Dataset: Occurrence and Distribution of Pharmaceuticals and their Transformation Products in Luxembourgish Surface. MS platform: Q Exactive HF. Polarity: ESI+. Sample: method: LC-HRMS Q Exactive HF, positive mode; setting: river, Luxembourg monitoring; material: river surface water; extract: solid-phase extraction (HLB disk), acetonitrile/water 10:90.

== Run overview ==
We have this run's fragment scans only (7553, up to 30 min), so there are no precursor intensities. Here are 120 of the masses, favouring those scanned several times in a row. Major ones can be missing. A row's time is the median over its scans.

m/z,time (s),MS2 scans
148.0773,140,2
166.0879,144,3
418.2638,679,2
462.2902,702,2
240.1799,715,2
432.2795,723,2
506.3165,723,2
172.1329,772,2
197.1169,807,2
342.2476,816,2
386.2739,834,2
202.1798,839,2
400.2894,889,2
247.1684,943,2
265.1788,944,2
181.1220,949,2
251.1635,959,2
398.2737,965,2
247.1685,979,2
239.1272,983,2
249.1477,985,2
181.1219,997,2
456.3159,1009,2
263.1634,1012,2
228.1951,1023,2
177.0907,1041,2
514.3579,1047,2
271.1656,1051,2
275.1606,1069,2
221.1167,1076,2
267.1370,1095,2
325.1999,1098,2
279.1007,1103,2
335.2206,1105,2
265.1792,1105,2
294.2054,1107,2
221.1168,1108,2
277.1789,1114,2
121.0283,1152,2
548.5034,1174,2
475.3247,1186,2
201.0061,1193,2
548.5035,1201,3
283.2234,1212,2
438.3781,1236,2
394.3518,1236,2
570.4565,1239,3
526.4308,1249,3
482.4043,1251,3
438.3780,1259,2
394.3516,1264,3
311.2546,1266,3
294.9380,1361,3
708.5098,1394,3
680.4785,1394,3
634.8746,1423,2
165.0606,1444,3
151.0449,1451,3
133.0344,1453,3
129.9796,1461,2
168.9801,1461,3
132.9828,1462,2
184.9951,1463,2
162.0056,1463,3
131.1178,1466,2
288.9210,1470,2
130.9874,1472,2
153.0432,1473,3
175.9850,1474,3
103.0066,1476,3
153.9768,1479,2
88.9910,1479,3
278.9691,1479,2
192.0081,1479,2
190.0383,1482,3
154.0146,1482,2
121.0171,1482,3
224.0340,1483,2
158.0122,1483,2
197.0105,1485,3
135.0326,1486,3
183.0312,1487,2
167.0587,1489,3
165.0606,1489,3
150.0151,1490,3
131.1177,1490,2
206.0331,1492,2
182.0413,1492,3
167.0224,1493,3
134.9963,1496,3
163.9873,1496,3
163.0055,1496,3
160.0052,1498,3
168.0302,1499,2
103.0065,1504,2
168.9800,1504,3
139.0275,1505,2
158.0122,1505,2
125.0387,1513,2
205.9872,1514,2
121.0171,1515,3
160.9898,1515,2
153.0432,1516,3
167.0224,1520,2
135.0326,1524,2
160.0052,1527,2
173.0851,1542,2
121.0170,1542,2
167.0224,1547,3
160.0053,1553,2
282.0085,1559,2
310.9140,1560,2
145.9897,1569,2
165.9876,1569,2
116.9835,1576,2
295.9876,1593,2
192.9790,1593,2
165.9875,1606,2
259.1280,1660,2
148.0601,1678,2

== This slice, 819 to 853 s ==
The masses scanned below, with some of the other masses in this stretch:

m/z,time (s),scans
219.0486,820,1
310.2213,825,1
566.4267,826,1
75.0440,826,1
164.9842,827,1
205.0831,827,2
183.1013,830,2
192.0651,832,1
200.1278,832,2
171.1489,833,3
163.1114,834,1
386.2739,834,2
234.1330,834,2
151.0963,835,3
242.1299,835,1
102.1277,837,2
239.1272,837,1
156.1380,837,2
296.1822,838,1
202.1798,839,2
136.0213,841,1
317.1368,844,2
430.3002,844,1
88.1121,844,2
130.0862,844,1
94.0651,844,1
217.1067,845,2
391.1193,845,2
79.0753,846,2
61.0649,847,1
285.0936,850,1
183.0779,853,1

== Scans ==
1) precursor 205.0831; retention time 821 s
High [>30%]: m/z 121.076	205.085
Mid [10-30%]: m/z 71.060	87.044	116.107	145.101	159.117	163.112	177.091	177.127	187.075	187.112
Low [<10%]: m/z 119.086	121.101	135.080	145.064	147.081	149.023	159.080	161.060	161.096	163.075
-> Tentative composition C10H14NaO3+. The call may need more than this one scan.

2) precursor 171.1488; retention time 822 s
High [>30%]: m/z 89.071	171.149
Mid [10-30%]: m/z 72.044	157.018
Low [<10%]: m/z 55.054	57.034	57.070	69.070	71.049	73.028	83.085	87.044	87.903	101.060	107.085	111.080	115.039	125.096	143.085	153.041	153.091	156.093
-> Tentatively 3-Cyclohexyl-1,1-dimethylurea, CN(C)C(=O)NC1CCCCC1 or a related isomer (C9H18N2O, [M+H]+). (p = 0.57).
Fragment ions:
- 171.149: C9H19N2O+ precursor
- 125.096: C8H13O+ loss of CH6N2
- 111.080: C7H11O+ loss of C2H8N2
- 107.085: C8H11+
- 89.071: C3H9N2O+ loss of C6H10
- 83.085: C6H11+ loss of C3H8N2O
- 72.044: C3H6NO+ loss of C6H13N
- 69.070: C5H9+
- 57.070: C4H9+
- 55.054: C4H7+
Structure candidates for C9H18N2O [M+H]+, most likely first:
- 29% 3-Cyclohexyl-1,1-dimethylurea, CN(C)C(=O)NC1CCCCC1
- 71% not listed

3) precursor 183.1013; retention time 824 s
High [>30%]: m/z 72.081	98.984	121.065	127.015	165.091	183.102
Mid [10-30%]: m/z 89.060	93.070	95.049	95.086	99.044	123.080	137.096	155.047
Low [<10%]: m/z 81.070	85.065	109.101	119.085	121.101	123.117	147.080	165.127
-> Likely formula C10H14O3 ([M+H]+, ion C10H15O3+). (p = 0.80).
Fragment ions:
- 183.102: C10H15O3+ precursor
- 165.091: C10H13O2+ loss of H2O
- 147.080: C10H11O+ loss of 2 H2O
- 137.096: C9H13O+ loss of CH2O2
- 123.080: C8H11O+ loss of C2H4O2
- 121.101: C9H13+ loss of CH2O3
- 121.065: C8H9O+ loss of C2H6O2
- 119.085: C9H11+ loss of CH2O2 + H2O
- 109.101: C8H13+ loss of C2H2O3
- 99.044: C5H7O2+ loss of C5H8O
- 95.086: C7H11+ loss of C3H4O3
- 95.049: C6H7O+ loss of C4H8O2
- 93.070: C7H9+ loss of C3H6O3
- 89.060: C4H9O2+ loss of C6H6O
- 85.065: C5H9O+ loss of C5H6O2
- 81.070: C6H9+

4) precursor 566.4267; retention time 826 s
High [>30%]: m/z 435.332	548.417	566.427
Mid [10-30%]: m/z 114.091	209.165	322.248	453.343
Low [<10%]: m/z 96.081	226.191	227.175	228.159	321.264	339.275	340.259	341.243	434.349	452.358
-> Likely formula C30H55N5O5 ([M+H]+, ion C30H56N5O5+). (p = 0.83).
Fragment ions:
- 566.427: C30H56N5O5+ precursor
- 548.417: C30H54N5O4+ loss of H2O
- 453.343: C24H45N4O4+
- 435.332: C24H43N4O3+
- 341.243: C18H33N2O4+
- 339.275: C18H35N4O2+
- 322.248: C18H32N3O2+
- 228.159: C12H22NO3+
- 226.191: C12H24N3O+
- 209.165: C12H21N2O+
- 114.091: C6H12NO+
- 96.081: C6H10N+
Structure candidates for C30H55N5O5 [M+H]+, most likely first:
- 45% O=C1CCCCCNC(=O)CCCCCNC(=O)CCCCCNC(=O)CCCCCNC(=O)CCCCCN1
- 55% not listed

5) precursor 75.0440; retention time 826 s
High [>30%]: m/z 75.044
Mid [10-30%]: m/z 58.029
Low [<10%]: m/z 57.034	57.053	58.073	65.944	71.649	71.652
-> Likely formula C3H6O2 ([M+H]+, ion C3H7O2+).

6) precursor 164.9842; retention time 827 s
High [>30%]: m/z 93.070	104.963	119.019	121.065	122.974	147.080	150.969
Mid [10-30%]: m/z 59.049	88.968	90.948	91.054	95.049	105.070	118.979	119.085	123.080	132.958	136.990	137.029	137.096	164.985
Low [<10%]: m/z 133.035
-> Reads as iron adduct ion (FeC3H9O4+). (p = 0.97)

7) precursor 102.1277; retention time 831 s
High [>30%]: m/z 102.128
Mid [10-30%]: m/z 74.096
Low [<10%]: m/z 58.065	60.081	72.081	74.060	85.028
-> [M+H]+ of C6H15N, probably Triethylamine, CCN(CC)CC. (p = 0.76). Class: Organonitrogen compounds.
Fragment ions:
- 102.128: C6H16N+ precursor
- 74.096: C4H12N+ loss of C2H4
- 72.081: C4H10N+ loss of C2H6
- 60.081: C3H10N+ loss of C3H6
- 58.065: C3H8N+ loss of C3H8
Structure candidates for C6H15N [M+H]+, most likely first:
- 76% Triethylamine, CCN(CC)CC
- 24% not listed

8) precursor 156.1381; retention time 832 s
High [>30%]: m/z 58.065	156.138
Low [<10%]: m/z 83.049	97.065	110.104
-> Likely Triacetonamine, CC1(C)CC(=O)CC(C)(C)N1 or a close isomer (C9H17NO, [M+H]+). (p = 0.72).
Fragment ions:
- 156.138: C9H18NO+ precursor
- 83.049: C5H7O+ loss of C4H11N
- 58.065: C3H8N+ loss of C6H10O
Structure candidates for C9H17NO [M+H]+, most likely first:
- 46% Triacetonamine, CC1(C)CC(=O)CC(C)(C)N1
- 54% not listed

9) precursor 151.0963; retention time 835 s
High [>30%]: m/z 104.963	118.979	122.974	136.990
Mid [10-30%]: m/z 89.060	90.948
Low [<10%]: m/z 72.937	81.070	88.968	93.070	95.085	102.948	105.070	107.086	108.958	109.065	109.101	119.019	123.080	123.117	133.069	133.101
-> Likely formula C6H14O4 ([M+H]+, ion C6H15O4+). Much of the strong signal is not assigned to this ion.

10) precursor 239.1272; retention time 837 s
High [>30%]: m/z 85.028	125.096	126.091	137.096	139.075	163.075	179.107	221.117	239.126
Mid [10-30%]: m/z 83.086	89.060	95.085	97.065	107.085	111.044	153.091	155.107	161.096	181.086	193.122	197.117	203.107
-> Likely formula C13H18O4 ([M+H]+, ion C13H19O4+). (p = 0.70).
Fragment ions:
- 239.126: C13H19O4+ precursor
- 221.117: C13H17O3+ loss of H2O
- 203.107: C13H15O2+ loss of 2 H2O
- 197.117: C11H17O3+ loss of C2H2O
- 193.122: C12H17O2+ loss of CH2O2
- 181.086: C10H13O3+ loss of C3H6O
- 179.107: C11H15O2+ loss of C2H4O2
- 163.075: C10H11O2+ loss of C3H8O2
- 161.096: C11H13O+ loss of C2H6O3
- 155.107: C9H15O2+ loss of C4H4O2
- 153.091: C9H13O2+ loss of C4H6O2
- 139.075: C8H11O2+
- 137.096: C9H13O+
- 125.096: C8H13O+
- 111.044: C6H7O2+
- 107.085: C8H11+
- 97.065: C6H9O+
- 95.085: C7H11+
- 89.060: C4H9O2+
- 85.028: C4H5O2+
- 83.086: C6H11+

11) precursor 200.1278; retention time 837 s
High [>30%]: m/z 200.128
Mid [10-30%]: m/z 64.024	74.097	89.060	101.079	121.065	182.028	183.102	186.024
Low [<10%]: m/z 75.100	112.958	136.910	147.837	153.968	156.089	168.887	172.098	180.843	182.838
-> The ion is C10H18NO3+.

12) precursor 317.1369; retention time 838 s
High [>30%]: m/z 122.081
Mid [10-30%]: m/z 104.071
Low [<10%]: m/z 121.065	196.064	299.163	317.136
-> Low-mass fragments fit 122.081 C4H12NO3+, 104.071 C4H10NO2+. Ranked ion formulas (unconfirmed): C12H22N4O4P+, score 0.11.

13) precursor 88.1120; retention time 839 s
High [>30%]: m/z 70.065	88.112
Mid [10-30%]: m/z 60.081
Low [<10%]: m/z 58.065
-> Likely formula C5H13N ([M+H]+, ion C5H14N+).

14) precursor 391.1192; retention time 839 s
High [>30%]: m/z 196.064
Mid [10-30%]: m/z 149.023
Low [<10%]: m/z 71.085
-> Possibly a dimer of the ion at 196.064. Ranked ion formulas (unconfirmed): C23H20ClN2O2+, score 0.09.

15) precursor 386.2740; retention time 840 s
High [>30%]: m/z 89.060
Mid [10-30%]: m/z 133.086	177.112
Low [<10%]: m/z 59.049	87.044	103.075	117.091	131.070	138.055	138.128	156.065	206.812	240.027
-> Tentative composition C17H40NO8+. (p = 0.51).
Fragment ions:
- 177.112: C8H17O4+
- 133.086: C6H13O3+
- 89.060: C4H9O2+
- 87.044: C4H7O2+
- 59.049: C3H7O+
Structure candidates for C17H36O8 [M+NH4]+, most likely first:
- 9% CC(O)COC(C)COC(C)COCCOCCOCCOCCO (in silico)
- 3% CC(CO)OCC(C)OCC(C)OCCOCCOCCOCCO (in silico)
- 88% not listed

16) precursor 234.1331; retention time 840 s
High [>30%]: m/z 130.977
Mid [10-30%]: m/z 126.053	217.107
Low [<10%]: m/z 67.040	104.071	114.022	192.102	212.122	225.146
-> Tentative composition C10H20NO5+. This ion alone may not settle the call.

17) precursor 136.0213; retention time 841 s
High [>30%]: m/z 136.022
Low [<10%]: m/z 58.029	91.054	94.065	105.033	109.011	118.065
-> Tentative composition C7H6NS+. The call may need more than this one scan.

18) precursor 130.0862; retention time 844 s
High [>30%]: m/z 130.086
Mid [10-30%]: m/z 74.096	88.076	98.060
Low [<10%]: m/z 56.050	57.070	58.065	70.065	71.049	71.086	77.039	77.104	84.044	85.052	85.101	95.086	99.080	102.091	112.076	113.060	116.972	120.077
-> Likely formula C6H11NO2 ([M+H]+, ion C6H12NO2+). (p = 0.83).
Fragment ions:
- 130.086: C6H12NO2+ precursor
- 113.060: C6H9O2+ loss of NH3
- 112.076: C6H10NO+ loss of H2O
- 102.091: C5H12NO+ loss of CO
- 98.060: C5H8NO+ loss of CH4O
- 88.076: C4H10NO+ loss of C2H2O
- 84.044: C4H6NO+ loss of C2H6O
- 77.039: C6H5+ loss of 2 H2O + NH3
- 74.096: C4H12N+ loss of C2O2
- 71.086: C5H11+ loss of CHNO2
- 71.049: C4H7O+ loss of C2H5NO
- 70.065: C4H8N+ loss of C2H4O2
- 58.065: C3H8N+ loss of C3H4O2
- 57.070: C4H9+ loss of C2H3NO2
- 56.050: C3H6N+ loss of C3H6O2

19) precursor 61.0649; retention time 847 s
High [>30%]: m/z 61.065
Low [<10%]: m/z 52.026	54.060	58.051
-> Likely formula C3H8O ([M+H]+, ion C3H9O+).

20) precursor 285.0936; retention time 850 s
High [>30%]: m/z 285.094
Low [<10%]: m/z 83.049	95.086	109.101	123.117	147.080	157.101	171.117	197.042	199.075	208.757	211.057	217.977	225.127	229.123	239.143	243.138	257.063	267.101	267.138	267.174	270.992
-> Losses from the precursor: C2H4 to 257.063. Low-mass fragments fit 171.117 C13H15+, 157.101 C12H13+, 95.086 C7H11+.

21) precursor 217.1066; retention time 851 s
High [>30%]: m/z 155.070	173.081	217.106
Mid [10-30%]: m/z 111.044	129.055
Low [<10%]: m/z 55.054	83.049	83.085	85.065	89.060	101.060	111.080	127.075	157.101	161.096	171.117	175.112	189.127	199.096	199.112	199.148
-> Tentatively Lactone G (AA-DEG), O=C1CCCCC(=O)OCCOCCO1 or a related isomer (C10H16O5, [M+H]+). (p = 0.61).
Fragment ions:
- 217.106: C10H17O5+ precursor
- 199.096: C10H15O4+ loss of H2O
- 173.081: C8H13O4+ loss of C2H4O
- 155.070: C8H11O3+ loss of C2H6O2
- 129.055: C6H9O3+ loss of C4H8O2
- 111.044: C6H7O2+
- 101.060: C5H9O2+
- 89.060: C4H9O2+
- 85.065: C5H9O+
- 83.085: C6H11+
- 83.049: C5H7O+
Structure candidates for C10H16O5 [M+H]+, most likely first:
- 47% Lactone G (AA-DEG), O=C1CCCCC(=O)OCCOCCO1
- 53% not listed

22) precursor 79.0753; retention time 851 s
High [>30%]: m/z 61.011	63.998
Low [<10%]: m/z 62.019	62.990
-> Tentative composition C3H11O2+. This ion alone may not settle the call.

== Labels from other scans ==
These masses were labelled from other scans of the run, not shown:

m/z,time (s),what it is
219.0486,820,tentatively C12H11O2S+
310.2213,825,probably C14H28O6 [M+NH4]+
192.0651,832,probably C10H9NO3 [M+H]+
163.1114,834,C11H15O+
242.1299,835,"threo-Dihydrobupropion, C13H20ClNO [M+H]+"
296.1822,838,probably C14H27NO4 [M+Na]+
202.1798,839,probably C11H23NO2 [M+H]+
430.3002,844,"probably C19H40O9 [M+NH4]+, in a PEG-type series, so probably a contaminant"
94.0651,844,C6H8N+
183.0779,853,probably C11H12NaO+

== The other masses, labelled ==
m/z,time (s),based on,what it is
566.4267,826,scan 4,probably C30H55N5O5 [M+H]+
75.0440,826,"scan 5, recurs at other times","probably C3H6O2 [M+H]+ (perhaps background, or a peak's tail)"
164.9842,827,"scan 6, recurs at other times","probably an iron adduct ion (perhaps background, or a peak's tail)"
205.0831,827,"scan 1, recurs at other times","tentatively C10H14NaO3+ (perhaps background, or a peak's tail)"
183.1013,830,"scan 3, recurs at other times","probably C10H14O3 [M+H]+ (perhaps background, or a peak's tail)"
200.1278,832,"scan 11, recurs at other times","probably C10H18NO3+ (perhaps background, or a peak's tail)"
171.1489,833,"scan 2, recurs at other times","tentatively 3-Cyclohexyl-1,1-dimethylurea or an isomer, C9H18N2O [M+H]+ (perhaps background, or a peak's tail)"
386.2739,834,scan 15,"tentatively C17H40NO8+, in a PEG-type series, so probably a contaminant"
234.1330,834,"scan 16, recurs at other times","tentatively C10H20NO5+ (perhaps background, or a peak's tail)"
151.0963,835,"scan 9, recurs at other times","probably C6H14O4 [M+H]+ (the spectrum may be mixed) (perhaps background, or a peak's tail)"
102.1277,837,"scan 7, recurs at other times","likely Triethylamine, C6H15N [M+H]+, usually a lab contaminant (perhaps background, or a peak's tail)"
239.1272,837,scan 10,probably C13H18O4 [M+H]+
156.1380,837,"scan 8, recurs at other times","likely Triacetonamine or an isomer, C9H17NO [M+H]+, usually a lab contaminant (perhaps background, or a peak's tail)"
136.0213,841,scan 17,tentatively C7H6NS+
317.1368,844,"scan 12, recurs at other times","unknown (perhaps background, or a peak's tail)"
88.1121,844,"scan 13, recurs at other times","probably C5H13N [M+H]+ (perhaps background, or a peak's tail)"
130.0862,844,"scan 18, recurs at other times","probably C6H11NO2 [M+H]+ (perhaps background, or a peak's tail)"
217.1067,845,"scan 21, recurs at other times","tentatively Lactone G (AA-DEG) or an isomer, C10H16O5 [M+H]+, usually a lab contaminant (perhaps background, or a peak's tail)"
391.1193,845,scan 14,unknown
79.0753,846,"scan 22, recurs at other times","tentatively C3H11O2+ (perhaps background, or a peak's tail)"
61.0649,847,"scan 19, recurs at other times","probably C3H8O [M+H]+ (perhaps background, or a peak's tail)"
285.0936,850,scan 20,unknown